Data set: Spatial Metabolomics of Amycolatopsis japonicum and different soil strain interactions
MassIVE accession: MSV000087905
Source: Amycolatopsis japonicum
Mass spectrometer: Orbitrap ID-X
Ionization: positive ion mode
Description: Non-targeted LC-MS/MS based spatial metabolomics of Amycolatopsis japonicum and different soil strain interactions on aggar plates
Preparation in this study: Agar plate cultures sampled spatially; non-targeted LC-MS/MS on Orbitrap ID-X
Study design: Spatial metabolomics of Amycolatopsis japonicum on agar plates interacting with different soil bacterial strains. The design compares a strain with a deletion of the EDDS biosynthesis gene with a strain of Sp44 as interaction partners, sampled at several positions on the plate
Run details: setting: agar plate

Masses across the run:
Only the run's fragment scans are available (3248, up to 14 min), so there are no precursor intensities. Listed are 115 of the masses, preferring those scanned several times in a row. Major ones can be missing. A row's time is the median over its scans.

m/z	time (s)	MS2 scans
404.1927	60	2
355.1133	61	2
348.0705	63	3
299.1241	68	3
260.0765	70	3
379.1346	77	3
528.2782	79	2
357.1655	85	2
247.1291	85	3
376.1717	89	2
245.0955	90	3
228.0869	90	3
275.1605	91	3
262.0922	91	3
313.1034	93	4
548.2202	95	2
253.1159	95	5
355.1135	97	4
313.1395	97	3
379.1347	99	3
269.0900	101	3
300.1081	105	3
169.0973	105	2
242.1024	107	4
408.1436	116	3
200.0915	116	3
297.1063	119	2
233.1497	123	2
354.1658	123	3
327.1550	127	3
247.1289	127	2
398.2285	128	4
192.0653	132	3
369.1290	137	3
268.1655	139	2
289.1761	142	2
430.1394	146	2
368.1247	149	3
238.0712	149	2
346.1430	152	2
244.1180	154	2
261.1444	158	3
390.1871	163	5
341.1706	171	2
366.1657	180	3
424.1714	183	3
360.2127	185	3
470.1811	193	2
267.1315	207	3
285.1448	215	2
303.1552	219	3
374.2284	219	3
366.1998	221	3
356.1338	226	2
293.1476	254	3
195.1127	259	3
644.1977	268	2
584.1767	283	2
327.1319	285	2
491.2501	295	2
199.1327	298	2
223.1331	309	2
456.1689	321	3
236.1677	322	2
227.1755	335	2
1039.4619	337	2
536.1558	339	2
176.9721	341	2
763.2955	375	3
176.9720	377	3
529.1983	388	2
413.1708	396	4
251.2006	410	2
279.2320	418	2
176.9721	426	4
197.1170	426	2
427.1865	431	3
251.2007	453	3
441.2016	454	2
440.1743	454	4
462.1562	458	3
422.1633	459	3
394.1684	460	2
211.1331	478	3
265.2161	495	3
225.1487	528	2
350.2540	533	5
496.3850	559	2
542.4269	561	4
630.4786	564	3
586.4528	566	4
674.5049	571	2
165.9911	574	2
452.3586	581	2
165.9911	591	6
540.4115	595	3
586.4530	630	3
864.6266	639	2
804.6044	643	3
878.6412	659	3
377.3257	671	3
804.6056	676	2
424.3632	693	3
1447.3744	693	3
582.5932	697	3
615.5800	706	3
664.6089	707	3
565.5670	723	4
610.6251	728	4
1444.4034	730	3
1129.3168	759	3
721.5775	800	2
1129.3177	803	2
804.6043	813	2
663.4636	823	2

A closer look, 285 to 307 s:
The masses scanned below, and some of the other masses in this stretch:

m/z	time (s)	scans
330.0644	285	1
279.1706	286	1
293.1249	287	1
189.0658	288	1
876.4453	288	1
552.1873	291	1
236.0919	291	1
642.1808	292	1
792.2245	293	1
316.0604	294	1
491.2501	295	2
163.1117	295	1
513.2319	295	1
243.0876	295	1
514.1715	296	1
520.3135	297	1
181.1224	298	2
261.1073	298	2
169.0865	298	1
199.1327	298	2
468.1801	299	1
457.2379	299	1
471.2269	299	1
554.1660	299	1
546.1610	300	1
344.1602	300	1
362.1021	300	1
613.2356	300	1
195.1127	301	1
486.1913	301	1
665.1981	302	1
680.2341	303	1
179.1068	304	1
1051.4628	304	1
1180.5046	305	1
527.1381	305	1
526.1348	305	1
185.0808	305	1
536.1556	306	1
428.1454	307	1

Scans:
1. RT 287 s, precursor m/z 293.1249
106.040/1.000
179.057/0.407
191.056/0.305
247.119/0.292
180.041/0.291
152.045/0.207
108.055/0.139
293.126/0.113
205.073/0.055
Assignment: Best ion formula, uncertain: C13H17N4O4+. (p = 0.51)

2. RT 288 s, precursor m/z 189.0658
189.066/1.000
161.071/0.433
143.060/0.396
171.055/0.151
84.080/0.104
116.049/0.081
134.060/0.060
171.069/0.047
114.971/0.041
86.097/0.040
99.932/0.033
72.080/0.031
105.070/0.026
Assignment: C10H9N2O2+; most likely C10H8N2O2 as [M+H]+. No structure assigned. (p = 0.85)

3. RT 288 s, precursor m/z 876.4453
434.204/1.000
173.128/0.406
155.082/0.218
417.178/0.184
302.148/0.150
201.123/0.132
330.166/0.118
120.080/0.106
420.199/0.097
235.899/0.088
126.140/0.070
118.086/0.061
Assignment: Low-mass fragments fit 173.128 C8H17N2O2+, 155.082 C7H11N2O2+, 120.080 C8H10N+, 118.086 C5H12NO2+. No formula scored well. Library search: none.

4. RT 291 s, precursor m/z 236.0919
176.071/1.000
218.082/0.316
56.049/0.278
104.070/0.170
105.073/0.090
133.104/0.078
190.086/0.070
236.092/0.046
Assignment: Fragment formulas: 218.082 C12H12NO3+, 176.071 C10H10NO2+, 56.049 C3H6N+. C12H14NO4+; most likely C12H13NO4 as [M+H]+. No structure assigned. (p = 0.93)

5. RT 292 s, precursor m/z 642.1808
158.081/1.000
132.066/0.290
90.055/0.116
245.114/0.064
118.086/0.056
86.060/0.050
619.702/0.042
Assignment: Low-mass fragments fit 158.081 C7H12NO3+, 132.066 C5H10NO3+, 118.086 C5H12NO2+, 90.055 C3H8NO2+. No formula scored well. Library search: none.

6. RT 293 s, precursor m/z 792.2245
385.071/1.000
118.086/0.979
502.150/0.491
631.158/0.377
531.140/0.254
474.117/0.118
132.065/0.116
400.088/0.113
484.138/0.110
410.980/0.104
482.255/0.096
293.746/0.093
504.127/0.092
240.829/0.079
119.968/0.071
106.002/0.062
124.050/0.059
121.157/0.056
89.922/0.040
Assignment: Low-mass fragments fit 132.065 C5H10NO3+, 124.050 C5H6N3O+, 118.086 C5H12NO2+. No formula scored well. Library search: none.

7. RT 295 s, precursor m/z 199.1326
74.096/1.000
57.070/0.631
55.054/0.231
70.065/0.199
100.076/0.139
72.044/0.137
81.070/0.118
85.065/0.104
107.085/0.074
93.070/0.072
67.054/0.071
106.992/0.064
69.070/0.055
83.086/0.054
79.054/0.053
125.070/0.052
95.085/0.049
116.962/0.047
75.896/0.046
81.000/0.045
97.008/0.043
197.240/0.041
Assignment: Low-mass fragments fit 85.065 C5H9O+, 81.070 C6H9+, 74.096 C4H12N+, 57.070 C4H9+, 55.054 C4H7+. No formula scored well. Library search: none.

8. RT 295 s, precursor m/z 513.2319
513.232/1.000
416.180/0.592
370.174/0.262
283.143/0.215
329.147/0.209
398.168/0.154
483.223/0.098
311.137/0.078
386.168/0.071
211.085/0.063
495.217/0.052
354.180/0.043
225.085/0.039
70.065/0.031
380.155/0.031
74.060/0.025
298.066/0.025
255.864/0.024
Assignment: Assigned ions: 370.174 C18H25N3NaO4+, 283.143 C17H19N2O2+. C24H34N4NaO7+; most likely C24H34N4O7 as [M+Na]+. No structure assigned. (p = 0.99) Likely class: Polypeptides.

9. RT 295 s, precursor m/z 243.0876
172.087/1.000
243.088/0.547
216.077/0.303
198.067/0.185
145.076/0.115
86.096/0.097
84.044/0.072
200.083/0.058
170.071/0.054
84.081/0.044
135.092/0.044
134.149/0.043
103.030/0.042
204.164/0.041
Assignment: [M+H]+, C12H10N4O2, Cc1cc2nc3nc(O)nc(O)c3nc2cc1C, lumichrome [level 2]. (Pteridines and derivatives)

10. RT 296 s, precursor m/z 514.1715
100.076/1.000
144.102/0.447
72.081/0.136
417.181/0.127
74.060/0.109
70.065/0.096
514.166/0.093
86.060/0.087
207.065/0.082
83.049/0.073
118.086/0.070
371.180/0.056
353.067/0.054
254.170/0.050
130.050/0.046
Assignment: Low-mass fragments fit 144.102 C7H14NO2+, 100.076 C5H10NO+, 74.060 C3H8NO+, 72.081 C4H10N+, 70.065 C4H8N+. No formula scored well. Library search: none.

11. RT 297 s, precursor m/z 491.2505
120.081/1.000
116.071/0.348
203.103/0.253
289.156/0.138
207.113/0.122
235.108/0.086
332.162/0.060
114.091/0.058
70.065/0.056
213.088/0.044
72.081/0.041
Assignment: Comes out with scan 8, and the two masses fit one molecule, C24H34N4O7, as [M+Na]+ there and [M+H]+ here. So this ion is probably C24H35N4O7+.
Chance of each structure for C24H34N4O7 [M+H]+: CC(=O)NC(C(=O)NC(Cc1ccccc1)C(=O)NC(CO)C(=O)N1CCCC1C(=O)O)C(C)C (in silico) 18%; not listed 82%

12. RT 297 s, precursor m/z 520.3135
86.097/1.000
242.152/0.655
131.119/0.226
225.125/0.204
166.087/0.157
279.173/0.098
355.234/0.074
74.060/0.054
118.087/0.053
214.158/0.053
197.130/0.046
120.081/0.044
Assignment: C26H42N5O6+; most likely C26H41N5O6 as [M+H]+. No structure assigned. (p = 0.99). Likely class: Polypeptides.
Chance of each structure for C26H41N5O6 [M+H]+: CC(C)CC(N)C(=O)NC(CCC(N)=O)C(=O)NC(CC(C)C)C(=O)NC(Cc1ccccc1)C(=O)O (in silico) 9%; CCC(C)C(NC(=O)C(CCC(N)=O)NC(=O)C(N)CC(C)C)C(=O)NC(Cc1ccccc1)C(=O)O (in silico) 3%; not listed 88%

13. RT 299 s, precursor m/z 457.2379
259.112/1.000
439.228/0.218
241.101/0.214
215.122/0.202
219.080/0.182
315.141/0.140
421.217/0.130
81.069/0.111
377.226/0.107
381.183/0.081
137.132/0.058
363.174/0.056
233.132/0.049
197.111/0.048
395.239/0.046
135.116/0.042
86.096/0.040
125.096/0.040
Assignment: Low-mass fragments fit 137.132 C10H17+, 81.069 C6H9+. No formula scored well. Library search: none.

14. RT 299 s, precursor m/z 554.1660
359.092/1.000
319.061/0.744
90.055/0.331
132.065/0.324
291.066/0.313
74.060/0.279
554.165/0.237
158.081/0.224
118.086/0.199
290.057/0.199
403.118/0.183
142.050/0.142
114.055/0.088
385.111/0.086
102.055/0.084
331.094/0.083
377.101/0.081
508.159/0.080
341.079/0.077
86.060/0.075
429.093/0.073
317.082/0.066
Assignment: Best ion formula, uncertain: C28H28NO11+. (p = 0.74)

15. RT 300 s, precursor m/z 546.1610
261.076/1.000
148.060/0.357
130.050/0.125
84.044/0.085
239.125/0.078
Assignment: Low-mass fragments fit 130.050 C5H8NO3+, 84.044 C4H6NO+. Formula candidates: C26H28NO12+ 0.88. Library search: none.

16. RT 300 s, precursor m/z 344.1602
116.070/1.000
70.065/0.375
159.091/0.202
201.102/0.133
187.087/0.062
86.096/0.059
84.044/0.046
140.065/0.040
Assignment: Fragments: 201.102 C12H13N2O+, 159.091 C10H11N2+, 116.070 C5H10NO2+, 70.065 C4H8N+. C18H22N3O4+; most likely C18H21N3O4 as [M+H]+. No structure assigned. (p = 0.99). Likely class: Carboxylic acids and derivatives.
Chance of each structure for C18H21N3O4 [M+H]+: CC(=O)NC(Cc1c[nH]c2ccccc12)C(=O)N1CCCC1C(=O)O (in silico) 22%; not listed 78%

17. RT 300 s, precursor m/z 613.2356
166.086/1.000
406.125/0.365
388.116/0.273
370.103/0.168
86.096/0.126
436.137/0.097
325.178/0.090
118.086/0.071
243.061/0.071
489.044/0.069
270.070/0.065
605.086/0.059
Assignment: Low-mass fragments fit 166.086 C9H12NO2+, 118.086 C5H12NO2+, 86.096 C5H12N+. No formula scored well. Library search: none.

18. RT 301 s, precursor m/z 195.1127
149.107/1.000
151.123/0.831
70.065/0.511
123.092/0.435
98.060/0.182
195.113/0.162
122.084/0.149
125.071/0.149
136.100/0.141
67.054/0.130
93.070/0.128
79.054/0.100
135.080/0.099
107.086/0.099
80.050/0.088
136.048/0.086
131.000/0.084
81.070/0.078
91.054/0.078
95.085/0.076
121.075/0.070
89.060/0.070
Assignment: Assigned ions: 151.123 C9H15N2+, 149.107 C9H13N2+, 123.092 C7H11N2+, 70.065 C4H8N+. C10H15N2O2+; most likely C10H14N2O2 as [M+H]+. No structure assigned. (p = 0.85) Likely class: Diazines.

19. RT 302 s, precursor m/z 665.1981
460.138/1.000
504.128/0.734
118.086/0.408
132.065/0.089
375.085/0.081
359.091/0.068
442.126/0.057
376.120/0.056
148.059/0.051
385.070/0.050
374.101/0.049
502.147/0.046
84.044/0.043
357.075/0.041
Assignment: Low-mass fragments fit 132.065 C5H10NO3+, 118.086 C5H12NO2+. Formula candidates: C33H33N2O13+ 0.25. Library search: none.

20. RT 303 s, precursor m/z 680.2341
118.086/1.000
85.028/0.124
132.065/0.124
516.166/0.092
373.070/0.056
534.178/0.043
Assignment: Formula candidates: C35H38NO13+ 0.54. Assuming C35H38NO13+: peaks explained: 516.166 C29H26NO8+, 85.028 C4H5O2+. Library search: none.

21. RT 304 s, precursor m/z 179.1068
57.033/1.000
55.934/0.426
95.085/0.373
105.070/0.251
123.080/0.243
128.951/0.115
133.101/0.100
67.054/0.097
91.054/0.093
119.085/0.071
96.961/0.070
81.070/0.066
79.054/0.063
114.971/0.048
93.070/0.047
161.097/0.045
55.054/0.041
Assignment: Composition C11H15O2+; not identified further. (p = 0.99)

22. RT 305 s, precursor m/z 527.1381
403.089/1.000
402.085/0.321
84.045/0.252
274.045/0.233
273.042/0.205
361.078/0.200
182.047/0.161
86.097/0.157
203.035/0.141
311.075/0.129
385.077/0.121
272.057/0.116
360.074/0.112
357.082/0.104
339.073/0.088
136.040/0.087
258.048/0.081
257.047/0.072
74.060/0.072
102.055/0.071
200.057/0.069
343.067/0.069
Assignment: C26H24NO11+; most likely C26H23NO11 as [M+H]+. No structure assigned. What was isolated is the M+1 isotope of that ion. (p = 0.88)

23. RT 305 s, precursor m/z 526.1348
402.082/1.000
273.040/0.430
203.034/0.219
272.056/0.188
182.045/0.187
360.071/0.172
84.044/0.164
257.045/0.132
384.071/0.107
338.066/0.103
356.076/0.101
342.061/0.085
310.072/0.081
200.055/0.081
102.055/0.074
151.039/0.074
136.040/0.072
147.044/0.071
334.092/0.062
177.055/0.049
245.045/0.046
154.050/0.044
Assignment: C26H24NO11+; most likely C26H23NO11 as [M+H]+. No structure assigned. (p = 0.96)

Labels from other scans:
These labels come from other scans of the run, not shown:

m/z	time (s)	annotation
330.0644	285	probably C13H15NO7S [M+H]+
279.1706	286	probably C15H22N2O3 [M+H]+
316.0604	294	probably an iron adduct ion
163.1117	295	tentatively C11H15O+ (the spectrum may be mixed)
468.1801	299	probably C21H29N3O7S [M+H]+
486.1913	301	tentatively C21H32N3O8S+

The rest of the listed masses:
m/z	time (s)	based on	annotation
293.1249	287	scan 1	tentatively C13H17N4O4+
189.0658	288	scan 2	probably C10H8N2O2 [M+H]+
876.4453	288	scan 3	no label
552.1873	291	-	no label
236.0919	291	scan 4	probably C12H13NO4 [M+H]+
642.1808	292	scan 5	no label
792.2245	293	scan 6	no label
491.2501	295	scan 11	probably C24H34N4O7 [M+H]+
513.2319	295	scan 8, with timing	probably [M+Na]+ of the molecule that gives 491.2501 (C24H34N4O7)
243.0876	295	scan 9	putatively lumichrome, C12H10N4O2 [M+H]+
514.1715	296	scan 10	no label
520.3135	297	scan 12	probably C26H41N5O6 [M+H]+
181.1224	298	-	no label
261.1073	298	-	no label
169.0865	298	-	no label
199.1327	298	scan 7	no label
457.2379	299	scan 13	no label
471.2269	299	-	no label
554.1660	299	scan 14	tentatively C28H28NO11+
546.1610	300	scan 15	no label
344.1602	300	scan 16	probably C18H21N3O4 [M+H]+
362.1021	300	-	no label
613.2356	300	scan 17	no label
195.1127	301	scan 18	probably C10H14N2O2 [M+H]+
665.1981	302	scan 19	no label
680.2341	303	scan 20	no label
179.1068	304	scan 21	C11H15O2+
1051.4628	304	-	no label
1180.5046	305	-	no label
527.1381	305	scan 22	perhaps an isotope peak of C26H24NO11+
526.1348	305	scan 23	probably C26H23NO11 [M+H]+
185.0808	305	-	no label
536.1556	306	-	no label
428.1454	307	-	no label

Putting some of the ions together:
- At 295 s, 2 masses probably come from one molecule, C24H34N4O7: 491.2501 [M+H]+ and 513.2319 [M+Na]+.